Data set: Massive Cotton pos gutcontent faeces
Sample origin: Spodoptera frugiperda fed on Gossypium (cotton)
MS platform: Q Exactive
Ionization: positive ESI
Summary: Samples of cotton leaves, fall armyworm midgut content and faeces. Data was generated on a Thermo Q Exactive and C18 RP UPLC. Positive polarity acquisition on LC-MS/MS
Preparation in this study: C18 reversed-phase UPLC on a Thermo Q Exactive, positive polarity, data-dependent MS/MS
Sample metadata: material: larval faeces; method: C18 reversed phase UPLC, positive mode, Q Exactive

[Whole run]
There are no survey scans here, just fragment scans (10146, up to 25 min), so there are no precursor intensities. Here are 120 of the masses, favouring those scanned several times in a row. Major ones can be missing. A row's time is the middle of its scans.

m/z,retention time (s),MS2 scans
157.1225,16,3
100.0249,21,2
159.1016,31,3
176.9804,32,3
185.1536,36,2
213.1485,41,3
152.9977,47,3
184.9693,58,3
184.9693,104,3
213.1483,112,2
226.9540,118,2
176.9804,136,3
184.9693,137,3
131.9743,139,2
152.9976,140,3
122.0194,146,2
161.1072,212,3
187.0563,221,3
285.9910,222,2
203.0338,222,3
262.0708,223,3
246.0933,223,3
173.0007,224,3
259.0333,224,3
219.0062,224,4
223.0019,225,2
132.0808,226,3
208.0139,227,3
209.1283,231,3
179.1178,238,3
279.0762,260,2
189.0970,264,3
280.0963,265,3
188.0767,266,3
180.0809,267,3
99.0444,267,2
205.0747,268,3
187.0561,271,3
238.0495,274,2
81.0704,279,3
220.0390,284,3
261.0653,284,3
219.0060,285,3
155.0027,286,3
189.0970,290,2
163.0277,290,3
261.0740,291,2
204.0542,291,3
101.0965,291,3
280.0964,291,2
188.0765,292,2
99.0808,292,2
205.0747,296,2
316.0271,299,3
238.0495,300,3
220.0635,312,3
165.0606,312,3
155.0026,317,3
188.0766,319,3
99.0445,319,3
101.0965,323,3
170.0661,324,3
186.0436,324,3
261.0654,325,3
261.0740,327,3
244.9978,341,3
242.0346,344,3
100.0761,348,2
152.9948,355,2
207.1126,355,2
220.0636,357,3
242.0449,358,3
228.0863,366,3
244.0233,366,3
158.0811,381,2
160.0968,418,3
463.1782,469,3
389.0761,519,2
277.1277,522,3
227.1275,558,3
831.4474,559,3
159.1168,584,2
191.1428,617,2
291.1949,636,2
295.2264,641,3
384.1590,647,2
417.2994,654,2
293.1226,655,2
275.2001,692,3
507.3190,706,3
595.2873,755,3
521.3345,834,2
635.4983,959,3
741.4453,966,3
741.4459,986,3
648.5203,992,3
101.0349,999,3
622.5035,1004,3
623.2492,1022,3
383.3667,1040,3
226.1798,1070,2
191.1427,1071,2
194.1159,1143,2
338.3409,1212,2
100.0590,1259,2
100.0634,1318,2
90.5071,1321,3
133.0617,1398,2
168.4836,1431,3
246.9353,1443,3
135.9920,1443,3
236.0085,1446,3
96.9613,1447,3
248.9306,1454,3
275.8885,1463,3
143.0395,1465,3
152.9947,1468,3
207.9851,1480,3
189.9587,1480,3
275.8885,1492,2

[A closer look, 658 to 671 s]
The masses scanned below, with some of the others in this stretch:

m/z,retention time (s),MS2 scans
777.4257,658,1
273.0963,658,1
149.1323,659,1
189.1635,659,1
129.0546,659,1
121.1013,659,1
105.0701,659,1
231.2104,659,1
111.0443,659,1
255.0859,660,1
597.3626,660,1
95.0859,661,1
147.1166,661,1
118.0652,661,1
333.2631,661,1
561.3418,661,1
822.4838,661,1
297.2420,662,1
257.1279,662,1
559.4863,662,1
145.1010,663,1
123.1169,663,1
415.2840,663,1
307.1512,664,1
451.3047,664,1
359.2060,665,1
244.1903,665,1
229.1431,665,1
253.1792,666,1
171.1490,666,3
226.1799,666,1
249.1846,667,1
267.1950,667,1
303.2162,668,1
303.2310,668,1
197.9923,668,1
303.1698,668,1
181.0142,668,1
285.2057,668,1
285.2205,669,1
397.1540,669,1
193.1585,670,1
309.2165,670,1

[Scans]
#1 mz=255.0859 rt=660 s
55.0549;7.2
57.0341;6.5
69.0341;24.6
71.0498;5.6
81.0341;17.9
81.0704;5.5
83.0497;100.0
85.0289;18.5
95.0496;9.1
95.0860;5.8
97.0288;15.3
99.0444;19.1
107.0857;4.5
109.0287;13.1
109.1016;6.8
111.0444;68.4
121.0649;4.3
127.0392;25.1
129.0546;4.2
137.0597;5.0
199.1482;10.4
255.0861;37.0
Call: The ion is C12H15O6+. Confidence 0.96.
Peak assignments:
55.0549 = C4H7+
57.0341 = C3H5O+
69.0341 = C4H5O+
71.0498 = C4H7O+
81.0341 = C5H5O+
81.0704 = C6H9+
83.0497 = C5H7O+
85.0289 = C4H5O2+
95.0496 = C6H7O+
95.0860 = C7H11+
97.0288 = C5H5O2+
99.0444 = C5H7O2+
107.0857 = C8H11+
109.0287 = C6H5O2+
109.1016 = C8H13+
111.0444 = C6H7O2+
121.0649 = C8H9O+
127.0392 = C6H7O3+
129.0546 = C6H9O3+
137.0597 = C8H9O2+
255.0861 = C12H15O6+ precursor

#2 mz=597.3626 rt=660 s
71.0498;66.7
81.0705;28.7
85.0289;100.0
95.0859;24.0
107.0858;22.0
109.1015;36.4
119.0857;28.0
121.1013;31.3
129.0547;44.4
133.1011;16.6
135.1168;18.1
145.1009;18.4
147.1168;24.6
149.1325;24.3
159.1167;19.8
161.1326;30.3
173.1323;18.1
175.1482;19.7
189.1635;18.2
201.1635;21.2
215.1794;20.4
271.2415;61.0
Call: The ion is C32H53O10+. Confidence 1.00. Class: Prenol lipids.
Peak assignments:
71.0498 = C4H7O+
81.0705 = C6H9+
85.0289 = C4H5O2+
95.0859 = C7H11+
107.0858 = C8H11+
109.1015 = C8H13+
119.0857 = C9H11+
121.1013 = C9H13+
129.0547 = C6H9O3+
133.1011 = C10H13+
135.1168 = C10H15+
145.1009 = C11H13+
147.1168 = C11H15+
149.1325 = C11H17+
159.1167 = C12H15+
161.1326 = C12H17+
173.1323 = C13H17+
175.1482 = C13H19+
189.1635 = C14H21+
201.1635 = C15H21+
215.1794 = C16H23+

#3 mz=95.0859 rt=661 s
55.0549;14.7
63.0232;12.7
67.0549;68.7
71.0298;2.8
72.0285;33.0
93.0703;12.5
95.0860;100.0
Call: Best ion formula, uncertain: C7H11+. Confidence 0.90.
Peak assignments:
55.0549 = C4H7+ (loss of C3H4)
67.0549 = C5H7+ (loss of C2H4)
95.0860 = C7H11+ precursor

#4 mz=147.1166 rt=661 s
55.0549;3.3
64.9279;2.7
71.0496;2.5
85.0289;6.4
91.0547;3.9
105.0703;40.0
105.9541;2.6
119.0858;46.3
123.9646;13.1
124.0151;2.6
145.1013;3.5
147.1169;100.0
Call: The ion is C11H15+. Confidence 1.00.
Peak assignments:
55.0549 = C4H7+ (loss of C7H8)
91.0547 = C7H7+ (loss of C4H8)
105.0703 = C8H9+ (loss of C3H6)
119.0858 = C9H11+ (loss of C2H4)
147.1169 = C11H15+ precursor

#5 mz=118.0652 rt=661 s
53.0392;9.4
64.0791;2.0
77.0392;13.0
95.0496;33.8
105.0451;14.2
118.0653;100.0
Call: Best ion formula, uncertain: C8H8N+.

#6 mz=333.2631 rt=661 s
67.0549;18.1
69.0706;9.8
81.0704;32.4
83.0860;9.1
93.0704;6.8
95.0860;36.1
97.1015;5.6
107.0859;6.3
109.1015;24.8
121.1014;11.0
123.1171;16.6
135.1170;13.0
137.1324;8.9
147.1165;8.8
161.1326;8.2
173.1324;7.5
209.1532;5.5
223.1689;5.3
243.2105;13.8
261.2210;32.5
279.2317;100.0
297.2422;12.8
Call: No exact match. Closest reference: 13,14-dihydro Prostaglandin F1-alpha, CCCCCC(O)CCC1C(O)CC(O)C1CCCCCCC(=O)O ([M+H]+ 359.2792), shifted by -26.0157 (-C2H2). Likely C18H36O5, observed as [M+H]+. Probably C2H2 fewer; the site is not known. Treat the relationship as a lead only.
Peak assignments:
67.0549 = C5H7+
69.0706 = C5H9+
81.0704 = C6H9+
83.0860 = C6H11+
93.0704 = C7H9+
95.0860 = C7H11+
97.1015 = C7H13+
107.0859 = C8H11+
109.1015 = C8H13+
121.1014 = C9H13+
123.1171 = C9H15+
135.1170 = C10H15+
137.1324 = C10H17+
147.1165 = C11H15+
161.1326 = C12H17+
173.1324 = C13H17+
243.2105 = C18H27+
261.2210 = C18H29O+
279.2317 = C18H31O2+ (loss of 3 H2O)
297.2422 = C18H33O3+ (loss of 2 H2O)

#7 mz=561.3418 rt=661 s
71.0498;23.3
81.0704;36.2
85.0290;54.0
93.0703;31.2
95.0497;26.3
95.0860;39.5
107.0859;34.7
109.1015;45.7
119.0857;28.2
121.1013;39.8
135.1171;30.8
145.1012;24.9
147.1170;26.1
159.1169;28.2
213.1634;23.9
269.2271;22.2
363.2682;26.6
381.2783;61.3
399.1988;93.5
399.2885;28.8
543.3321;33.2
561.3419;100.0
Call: Best ion formula, uncertain: C32H49O8+. Confidence 0.89.
Peak assignments:
71.0498 = C4H7O+
81.0704 = C6H9+
85.0290 = C4H5O2+
93.0703 = C7H9+
95.0497 = C6H7O+
95.0860 = C7H11+
107.0859 = C8H11+
109.1015 = C8H13+
119.0857 = C9H11+
121.1013 = C9H13+
135.1171 = C10H15+
145.1012 = C11H13+
147.1170 = C11H15+
159.1169 = C12H15+
213.1634 = C16H21+
269.2271 = C20H29+
363.2682 = C26H35O+
381.2783 = C26H37O2+
543.3321 = C32H47O7+ (loss of H2O)
561.3419 = C32H49O8+ precursor

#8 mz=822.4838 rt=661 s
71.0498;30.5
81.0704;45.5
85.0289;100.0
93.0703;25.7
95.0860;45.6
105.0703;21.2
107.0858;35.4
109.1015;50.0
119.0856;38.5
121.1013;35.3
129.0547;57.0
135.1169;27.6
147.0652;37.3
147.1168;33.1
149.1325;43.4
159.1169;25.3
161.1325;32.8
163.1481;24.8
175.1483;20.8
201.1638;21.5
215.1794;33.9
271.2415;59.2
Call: Best ion formula, uncertain: C40H72NO16+. Confidence 0.68.
Peak assignments:
71.0498 = C4H7O+
81.0704 = C6H9+
85.0289 = C4H5O2+
93.0703 = C7H9+
95.0860 = C7H11+
105.0703 = C8H9+
107.0858 = C8H11+
109.1015 = C8H13+
119.0856 = C9H11+
121.1013 = C9H13+
129.0547 = C6H9O3+
135.1169 = C10H15+
147.0652 = C6H11O4+
147.1168 = C11H15+
149.1325 = C11H17+
159.1169 = C12H15+
161.1325 = C12H17+
163.1481 = C12H19+
175.1483 = C13H19+
201.1638 = C15H21+
215.1794 = C16H23+

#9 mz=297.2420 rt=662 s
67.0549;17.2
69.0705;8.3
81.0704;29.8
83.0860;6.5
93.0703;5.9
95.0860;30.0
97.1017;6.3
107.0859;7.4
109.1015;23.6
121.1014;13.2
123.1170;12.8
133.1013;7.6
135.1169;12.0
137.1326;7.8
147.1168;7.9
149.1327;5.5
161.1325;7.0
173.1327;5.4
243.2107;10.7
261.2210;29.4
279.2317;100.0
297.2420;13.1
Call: Comes out with scan 6, and the two masses fit one molecule, C18H36O5, as [M+H]+ there and [M+H-2H2O]+ here. The ion is then C18H33O3+.
Peak assignments:
67.0549 = C5H7+
69.0705 = C5H9+
81.0704 = C6H9+
83.0860 = C6H11+
93.0703 = C7H9+
95.0860 = C7H11+
97.1017 = C7H13+
107.0859 = C8H11+
109.1015 = C8H13+
121.1014 = C9H13+
123.1170 = C9H15+
133.1013 = C10H13+
135.1169 = C10H15+
137.1326 = C10H17+
147.1168 = C11H15+
149.1327 = C11H17+
161.1325 = C12H17+
243.2107 = C18H27+ (loss of 3 H2O)
261.2210 = C18H29O+ (loss of 2 H2O)
279.2317 = C18H31O2+ (loss of H2O)
297.2420 = C18H33O3+ precursor

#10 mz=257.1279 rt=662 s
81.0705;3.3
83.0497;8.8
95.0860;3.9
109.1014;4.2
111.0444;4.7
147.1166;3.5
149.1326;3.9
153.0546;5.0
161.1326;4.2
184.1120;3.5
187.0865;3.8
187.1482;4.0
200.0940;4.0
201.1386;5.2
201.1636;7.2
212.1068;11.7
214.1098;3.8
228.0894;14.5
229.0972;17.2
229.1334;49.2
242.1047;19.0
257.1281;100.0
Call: The ion is C15H17N2O2+. Confidence 1.00.
Peak assignments:
81.0705 = C6H9+
83.0497 = C5H7O+
95.0860 = C7H11+
109.1014 = C8H13+
111.0444 = C6H7O2+
147.1166 = C11H15+
161.1326 = C12H17+ (loss of C3N2O2)
184.1120 = C13H14N+ (loss of C2H3NO2)
187.0865 = C11H11N2O+ (loss of C4H6O)
201.1386 = C13H17N2+ (loss of C2O2)
212.1068 = C14H14NO+ (loss of CH3NO)
228.0894 = C13H12N2O2+•
229.0972 = C13H13N2O2+ (loss of C2H4)
229.1334 = C14H17N2O+ (loss of CO)
242.1047 = C14H14N2O2+•
257.1281 = C15H17N2O2+ precursor

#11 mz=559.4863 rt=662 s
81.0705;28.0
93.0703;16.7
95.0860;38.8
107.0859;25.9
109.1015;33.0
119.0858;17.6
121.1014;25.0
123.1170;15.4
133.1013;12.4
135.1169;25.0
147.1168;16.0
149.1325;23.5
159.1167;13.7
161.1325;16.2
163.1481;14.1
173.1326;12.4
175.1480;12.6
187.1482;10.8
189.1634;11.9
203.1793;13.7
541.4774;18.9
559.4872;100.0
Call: C40H63O+ fits the precursor's mass; [M+H]+ of C40H62O. Structure not assigned.
Peak assignments:
81.0705 = C6H9+
93.0703 = C7H9+
95.0860 = C7H11+
107.0859 = C8H11+
109.1015 = C8H13+
119.0858 = C9H11+
121.1014 = C9H13+
123.1170 = C9H15+
133.1013 = C10H13+
135.1169 = C10H15+
147.1168 = C11H15+
149.1325 = C11H17+
159.1167 = C12H15+
161.1325 = C12H17+
163.1481 = C12H19+
173.1326 = C13H17+
175.1480 = C13H19+
187.1482 = C14H19+
189.1634 = C14H21+
203.1793 = C15H23+
541.4774 = C40H61+ (loss of H2O)
559.4872 = C40H63O+ precursor

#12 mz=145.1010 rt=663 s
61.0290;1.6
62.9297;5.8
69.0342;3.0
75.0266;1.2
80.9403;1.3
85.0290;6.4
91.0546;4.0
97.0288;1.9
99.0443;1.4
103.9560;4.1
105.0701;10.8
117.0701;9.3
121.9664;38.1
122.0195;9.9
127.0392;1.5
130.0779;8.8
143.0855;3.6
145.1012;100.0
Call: The ion is C11H13+. May be an in-source fragment.

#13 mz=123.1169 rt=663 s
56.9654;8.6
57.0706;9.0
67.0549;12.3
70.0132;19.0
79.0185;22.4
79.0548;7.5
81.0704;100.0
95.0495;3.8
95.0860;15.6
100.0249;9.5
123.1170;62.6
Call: The ion is C9H15+. Confidence 1.00.
Peak assignments:
57.0706 = C4H9+ (loss of C5H6)
67.0549 = C5H7+ (loss of C4H8)
79.0548 = C6H7+ (loss of C3H8)
81.0704 = C6H9+ (loss of C3H6)
95.0860 = C7H11+ (loss of C2H4)
123.1170 = C9H15+ precursor

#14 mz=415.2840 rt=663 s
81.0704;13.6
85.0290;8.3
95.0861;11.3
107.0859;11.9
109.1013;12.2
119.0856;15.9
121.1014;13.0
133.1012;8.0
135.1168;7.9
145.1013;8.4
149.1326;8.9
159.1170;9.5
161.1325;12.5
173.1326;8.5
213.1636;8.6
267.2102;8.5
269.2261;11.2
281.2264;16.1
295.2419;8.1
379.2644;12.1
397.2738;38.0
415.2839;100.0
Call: Level 3: related to the [M+H]+ ion of 9-acetyl-17-hydroxy-10,14-dimethyl-20-oxahexacyclo[11.9.0.0<2,10>.0<4,9>.0<14, 19>.0<19,21>]docosane, CC(=O)C12CCCCC1CC1C3CC4OC45CC(O)CCC5(C)C3CCC12C, with +CO (+27.9949 Da). Formula C26H38O4, [M+H]+. Treat the relationship as a lead only.
Peak assignments:
81.0704 = C6H9+
95.0861 = C7H11+
107.0859 = C8H11+
109.1013 = C8H13+
119.0856 = C9H11+
121.1014 = C9H13+
133.1012 = C10H13+
135.1168 = C10H15+
145.1013 = C11H13+
149.1326 = C11H17+
159.1170 = C12H15+
161.1325 = C12H17+
173.1326 = C13H17+
213.1636 = C16H21+
379.2644 = C26H35O2+ (loss of 2 H2O)
397.2738 = C26H37O3+ (loss of H2O)
415.2839 = C26H39O4+ precursor

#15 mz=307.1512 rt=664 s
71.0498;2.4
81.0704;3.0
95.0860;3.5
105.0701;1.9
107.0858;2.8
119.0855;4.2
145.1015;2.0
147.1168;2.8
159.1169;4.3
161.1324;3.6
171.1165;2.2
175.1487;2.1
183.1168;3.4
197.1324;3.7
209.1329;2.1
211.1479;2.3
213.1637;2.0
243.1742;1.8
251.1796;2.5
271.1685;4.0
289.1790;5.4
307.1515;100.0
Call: Best ion formula, uncertain: C15H24NaO5+. Confidence 0.81.
Peak assignments:
71.0498 = C4H7O+
81.0704 = C6H9+
95.0860 = C7H11+
105.0701 = C8H9+
107.0858 = C8H11+
119.0855 = C9H11+
145.1015 = C11H13+
147.1168 = C11H15+
159.1169 = C12H15+
161.1324 = C12H17+
171.1165 = C13H15+
175.1487 = C13H19+
183.1168 = C14H15+
307.1515 = C15H24NaO5+ precursor

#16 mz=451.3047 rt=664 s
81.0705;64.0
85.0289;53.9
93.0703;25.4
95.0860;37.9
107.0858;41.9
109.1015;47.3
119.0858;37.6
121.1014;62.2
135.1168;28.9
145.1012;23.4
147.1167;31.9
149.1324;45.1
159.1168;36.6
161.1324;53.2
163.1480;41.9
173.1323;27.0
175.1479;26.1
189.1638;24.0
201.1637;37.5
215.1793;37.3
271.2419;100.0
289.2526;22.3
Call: Best ion formula, uncertain: C26H43O6+. Confidence 0.80.
Peak assignments:
81.0705 = C6H9+
85.0289 = C4H5O2+
93.0703 = C7H9+
95.0860 = C7H11+
107.0858 = C8H11+
109.1015 = C8H13+
119.0858 = C9H11+
121.1014 = C9H13+
135.1168 = C10H15+
145.1012 = C11H13+
147.1167 = C11H15+
149.1324 = C11H17+
159.1168 = C12H15+
161.1324 = C12H17+
163.1480 = C12H19+
173.1323 = C13H17+
175.1479 = C13H19+
189.1638 = C14H21+
201.1637 = C15H21+
215.1793 = C16H23+
271.2419 = C20H31+
289.2526 = C20H33O+

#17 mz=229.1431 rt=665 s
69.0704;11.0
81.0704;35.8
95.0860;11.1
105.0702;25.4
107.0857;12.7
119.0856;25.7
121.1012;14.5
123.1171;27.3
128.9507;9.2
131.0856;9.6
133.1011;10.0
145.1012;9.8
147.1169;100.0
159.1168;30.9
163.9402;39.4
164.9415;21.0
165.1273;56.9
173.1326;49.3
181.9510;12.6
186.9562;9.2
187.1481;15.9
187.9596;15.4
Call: Ion C12H21O4+, likely [M+H]+ of C12H20O4; structure open. Confidence 0.90.
Peak assignments:
69.0704 = C5H9+
81.0704 = C6H9+
95.0860 = C7H11+
105.0702 = C8H9+
107.0857 = C8H11+
119.0856 = C9H11+
121.1012 = C9H13+
123.1171 = C9H15+
131.0856 = C10H11+
133.1011 = C10H13+
145.1012 = C11H13+
147.1169 = C11H15+
165.1273 = C11H17O+ (loss of CH2O2 + H2O)

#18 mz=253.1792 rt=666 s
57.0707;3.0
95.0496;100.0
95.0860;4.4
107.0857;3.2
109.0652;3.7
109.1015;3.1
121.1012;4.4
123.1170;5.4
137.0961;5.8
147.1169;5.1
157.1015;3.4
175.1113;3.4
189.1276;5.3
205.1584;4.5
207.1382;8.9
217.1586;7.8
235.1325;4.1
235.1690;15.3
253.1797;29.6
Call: The ion is C15H25O3+. Confidence 0.99.
Peak assignments:
95.0496 = C6H7O+
95.0860 = C7H11+
121.1012 = C9H13+
123.1170 = C9H15+
137.0961 = C9H13O+
147.1169 = C11H15+
189.1276 = C13H17O+
205.1584 = C14H21O+ (loss of CH4O2)
207.1382 = C13H19O2+ (loss of C2H6O)
217.1586 = C15H21O+ (loss of 2 H2O)
235.1690 = C15H23O2+ (loss of H2O)
253.1797 = C15H25O3+ precursor

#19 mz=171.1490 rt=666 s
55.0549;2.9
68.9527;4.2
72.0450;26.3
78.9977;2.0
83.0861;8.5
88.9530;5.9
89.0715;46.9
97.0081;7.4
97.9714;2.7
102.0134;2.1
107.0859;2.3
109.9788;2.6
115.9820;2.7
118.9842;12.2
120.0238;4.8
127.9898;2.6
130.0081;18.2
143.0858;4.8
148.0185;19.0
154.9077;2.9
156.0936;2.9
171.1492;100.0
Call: Tentatively 3-Cyclohexyl-1,1-dimethylurea, CN(C)C(=O)NC1CCCCC1 (C9H18N2O, [M+H]+). Confidence 0.54.
Possible structures for C9H18N2O [M+H]+ (probability):
3-Cyclohexyl-1,1-dimethylurea, CN(C)C(=O)NC1CCCCC1: 54%
something else: 46%
Peak assignments:
55.0549 = C4H7+
72.0450 = C3H6NO+ (loss of C6H13N)
83.0861 = C6H11+ (loss of C3H8N2O)
89.0715 = C3H9N2O+ (loss of C6H10)
107.0859 = C8H11+
171.1492 = C9H19N2O+ precursor

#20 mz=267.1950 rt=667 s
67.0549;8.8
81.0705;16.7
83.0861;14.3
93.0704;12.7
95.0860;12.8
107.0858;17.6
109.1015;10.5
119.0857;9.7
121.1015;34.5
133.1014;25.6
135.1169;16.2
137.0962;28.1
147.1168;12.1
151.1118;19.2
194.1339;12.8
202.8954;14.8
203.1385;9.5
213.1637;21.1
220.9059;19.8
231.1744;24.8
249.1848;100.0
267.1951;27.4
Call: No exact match. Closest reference: FA 18:2;O3 ([M+H-2H2O]+ 293.2111), shifted by -26.0157 (-C2H2). Ion formula C16H27O3+. Treat the relationship as a lead only.
Peak assignments:
67.0549 = C5H7+
81.0705 = C6H9+
83.0861 = C6H11+
93.0704 = C7H9+
95.0860 = C7H11+
107.0858 = C8H11+
109.1015 = C8H13+
119.0857 = C9H11+
121.1015 = C9H13+
133.1014 = C10H13+
135.1169 = C10H15+
137.0962 = C9H13O+
147.1168 = C11H15+
151.1118 = C10H15O+
213.1637 = C16H21+ (loss of 3 H2O)
231.1744 = C16H23O+ (loss of 2 H2O)
249.1848 = C16H25O2+ (loss of H2O)
267.1951 = C16H27O3+ precursor

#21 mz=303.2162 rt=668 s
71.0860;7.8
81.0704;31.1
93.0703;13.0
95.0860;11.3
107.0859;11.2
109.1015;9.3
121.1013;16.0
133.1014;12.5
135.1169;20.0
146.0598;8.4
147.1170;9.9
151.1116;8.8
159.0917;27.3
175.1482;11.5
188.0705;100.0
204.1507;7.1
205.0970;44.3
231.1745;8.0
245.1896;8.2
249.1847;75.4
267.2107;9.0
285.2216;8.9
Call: Ion C16H31O5+, likely [M+H]+ of C16H30O5; structure open. Confidence 0.86.
Peak assignments:
71.0860 = C5H11+
81.0704 = C6H9+
93.0703 = C7H9+
95.0860 = C7H11+
107.0859 = C8H11+
109.1015 = C8H13+
121.1013 = C9H13+
133.1014 = C10H13+
135.1169 = C10H15+
147.1170 = C11H15+
151.1116 = C10H15O+
175.1482 = C13H19+
231.1745 = C16H23O+
249.1847 = C16H25O2+ (loss of 3 H2O)

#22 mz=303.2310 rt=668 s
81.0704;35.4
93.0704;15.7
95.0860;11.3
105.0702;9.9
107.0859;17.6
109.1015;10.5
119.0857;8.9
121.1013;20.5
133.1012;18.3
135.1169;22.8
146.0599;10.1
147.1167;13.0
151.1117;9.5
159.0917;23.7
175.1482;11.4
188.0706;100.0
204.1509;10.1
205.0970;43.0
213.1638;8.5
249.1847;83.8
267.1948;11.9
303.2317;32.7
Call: The ion is C20H31O2+. Confidence 0.99.
Peak assignments:
81.0704 = C6H9+
93.0704 = C7H9+
95.0860 = C7H11+
105.0702 = C8H9+
107.0859 = C8H11+
109.1015 = C8H13+
119.0857 = C9H11+
121.1013 = C9H13+
133.1012 = C10H13+
135.1169 = C10H15+
147.1167 = C11H15+
151.1117 = C10H15O+
175.1482 = C13H19+
204.1509 = C14H20O+•
213.1638 = C16H21+ (loss of C4H10O2)
249.1847 = C16H25O2+ (loss of C4H6)
303.2317 = C20H31O2+ precursor

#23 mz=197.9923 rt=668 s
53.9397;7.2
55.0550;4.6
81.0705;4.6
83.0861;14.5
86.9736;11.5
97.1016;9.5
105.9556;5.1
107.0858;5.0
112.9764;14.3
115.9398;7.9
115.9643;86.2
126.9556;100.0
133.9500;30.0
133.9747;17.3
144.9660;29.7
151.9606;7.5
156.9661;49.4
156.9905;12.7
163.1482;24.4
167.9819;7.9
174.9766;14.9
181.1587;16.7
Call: Likely inorganic or metal-containing ion. Confidence 0.80.

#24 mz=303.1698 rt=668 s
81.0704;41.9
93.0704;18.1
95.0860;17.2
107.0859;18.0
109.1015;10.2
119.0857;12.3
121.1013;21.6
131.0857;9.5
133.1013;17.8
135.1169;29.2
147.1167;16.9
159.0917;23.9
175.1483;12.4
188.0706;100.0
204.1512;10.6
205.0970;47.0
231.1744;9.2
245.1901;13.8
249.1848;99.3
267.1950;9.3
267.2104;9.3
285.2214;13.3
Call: Ion C17H23N2O3+, likely [M+H]+ of C17H22N2O3; structure open. Confidence 0.80.
Peak assignments:
81.0704 = C6H9+
93.0704 = C7H9+
95.0860 = C7H11+
107.0859 = C8H11+
109.1015 = C8H13+
119.0857 = C9H11+
121.1013 = C9H13+
131.0857 = C10H11+
133.1013 = C10H13+
135.1169 = C10H15+
147.1167 = C11H15+
159.0917 = C10H11N2+
175.1483 = C13H19+
188.0706 = C11H10NO2+
204.1512 = C14H20O+•
205.0970 = C11H13N2O2+ (loss of C6H10O)
231.1744 = C16H23O+ (loss of CN2O2)

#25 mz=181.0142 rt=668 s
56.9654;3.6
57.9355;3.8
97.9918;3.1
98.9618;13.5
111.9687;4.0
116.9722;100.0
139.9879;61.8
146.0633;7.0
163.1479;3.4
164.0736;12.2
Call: Likely inorganic or metal-containing ion. Confidence 0.80.

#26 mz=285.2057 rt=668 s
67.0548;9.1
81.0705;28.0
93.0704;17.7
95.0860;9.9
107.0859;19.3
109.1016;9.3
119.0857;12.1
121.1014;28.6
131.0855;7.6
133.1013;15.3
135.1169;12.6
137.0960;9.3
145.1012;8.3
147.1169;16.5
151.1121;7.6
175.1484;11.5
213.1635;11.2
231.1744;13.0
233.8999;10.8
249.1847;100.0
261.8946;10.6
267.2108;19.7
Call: Appears at about the same time as scan 21, and together they fit one molecule, C16H30O5, as [M+H]+ there and [M+H-H2O]+ here. The ion is then C16H29O4+.
Peak assignments:
67.0548 = C5H7+
81.0705 = C6H9+
93.0704 = C7H9+
95.0860 = C7H11+
107.0859 = C8H11+
109.1016 = C8H13+
119.0857 = C9H11+
121.1014 = C9H13+
131.0855 = C10H11+
133.1013 = C10H13+
135.1169 = C10H15+
137.0960 = C9H13O+
175.1484 = C13H19+
213.1635 = C16H21+
231.1744 = C16H23O+ (loss of 3 H2O)
249.1847 = C16H25O2+ (loss of 2 H2O)

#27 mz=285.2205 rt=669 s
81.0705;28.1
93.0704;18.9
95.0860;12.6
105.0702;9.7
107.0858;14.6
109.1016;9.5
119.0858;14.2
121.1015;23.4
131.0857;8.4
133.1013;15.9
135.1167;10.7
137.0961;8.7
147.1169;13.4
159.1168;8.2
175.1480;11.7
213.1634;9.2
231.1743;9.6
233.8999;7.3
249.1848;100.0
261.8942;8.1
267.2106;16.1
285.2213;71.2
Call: The ion is C20H29O+. Confidence 1.00.
Peak assignments:
81.0705 = C6H9+
93.0704 = C7H9+
95.0860 = C7H11+
105.0702 = C8H9+
107.0858 = C8H11+
109.1016 = C8H13+
119.0858 = C9H11+
121.1015 = C9H13+
131.0857 = C10H11+
133.1013 = C10H13+
135.1167 = C10H15+
137.0961 = C9H13O+
147.1169 = C11H15+
159.1168 = C12H15+
175.1480 = C13H19+
213.1634 = C16H21+ (loss of C4H8O)
231.1743 = C16H23O+ (loss of C4H6)
267.2106 = C20H27+ (loss of H2O)
285.2213 = C20H29O+ precursor

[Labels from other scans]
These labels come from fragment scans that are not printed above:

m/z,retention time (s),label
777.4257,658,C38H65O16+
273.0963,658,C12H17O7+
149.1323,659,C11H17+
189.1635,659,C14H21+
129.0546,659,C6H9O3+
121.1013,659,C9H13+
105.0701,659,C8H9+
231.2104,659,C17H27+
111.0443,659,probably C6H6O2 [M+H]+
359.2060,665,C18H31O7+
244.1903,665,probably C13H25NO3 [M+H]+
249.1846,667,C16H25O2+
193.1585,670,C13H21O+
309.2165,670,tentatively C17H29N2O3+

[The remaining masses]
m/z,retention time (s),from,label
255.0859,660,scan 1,C12H15O6+
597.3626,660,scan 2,C32H53O10+
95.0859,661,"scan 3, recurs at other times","tentatively C7H11+ (perhaps background, or a peak's tail)"
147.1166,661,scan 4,C11H15+
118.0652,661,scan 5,tentatively C8H8N+
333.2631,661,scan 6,probably C18H36O5 [M+H]+
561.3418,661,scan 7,tentatively C32H49O8+
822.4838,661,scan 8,tentatively C40H72NO16+
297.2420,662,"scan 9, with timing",probably [M+H-2H2O]+ of the molecule that gives 333.2631 (C18H36O5)
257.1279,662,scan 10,C15H17N2O2+
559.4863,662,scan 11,probably C40H62O [M+H]+
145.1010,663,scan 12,probably C11H13+
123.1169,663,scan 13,C9H15+
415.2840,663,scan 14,probably C26H38O4 [M+H]+
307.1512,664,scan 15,tentatively C15H24NaO5+
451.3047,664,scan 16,tentatively C26H43O6+
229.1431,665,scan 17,probably C12H20O4 [M+H]+
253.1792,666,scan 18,C15H25O3+
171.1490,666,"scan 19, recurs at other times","tentatively 3-Cyclohexyl-1,1-dimethylurea, C9H18N2O [M+H]+ (perhaps background, or a peak's tail)"
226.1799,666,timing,probably [M+H-H2O]+ of the molecule that gives 244.1903 (C13H25NO3)
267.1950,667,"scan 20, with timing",probably [M+H-2H2O]+ of the molecule that gives 303.2162 (C16H30O5)
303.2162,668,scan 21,probably C16H30O5 [M+H]+
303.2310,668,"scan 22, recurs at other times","C20H31O2+ (perhaps background, or a peak's tail)"
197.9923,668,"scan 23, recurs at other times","probably an inorganic or metal-containing ion (perhaps background, or a peak's tail)"
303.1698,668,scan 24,probably C17H22N2O3 [M+H]+
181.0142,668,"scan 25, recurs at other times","probably an inorganic or metal-containing ion (perhaps background, or a peak's tail)"
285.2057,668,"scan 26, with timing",probably [M+H-H2O]+ of the molecule that gives 303.2162 (C16H30O5)
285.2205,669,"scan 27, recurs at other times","C20H29O+ (perhaps background, or a peak's tail)"
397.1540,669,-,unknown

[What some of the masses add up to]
- At 661 s, 2 masses probably come from one molecule, C18H36O5: 333.2631 [M+H]+ and 297.2420 [M+H-2H2O]+.
- At 665 s, 2 masses probably come from one molecule, C13H25NO3: 244.1903 [M+H]+ and 226.1799 [M+H-H2O]+.
- At 668 s, 3 masses probably come from one molecule, C16H30O5: 303.2162 [M+H]+, 285.2057 [M+H-H2O]+ and 267.1950 [M+H-2H2O]+.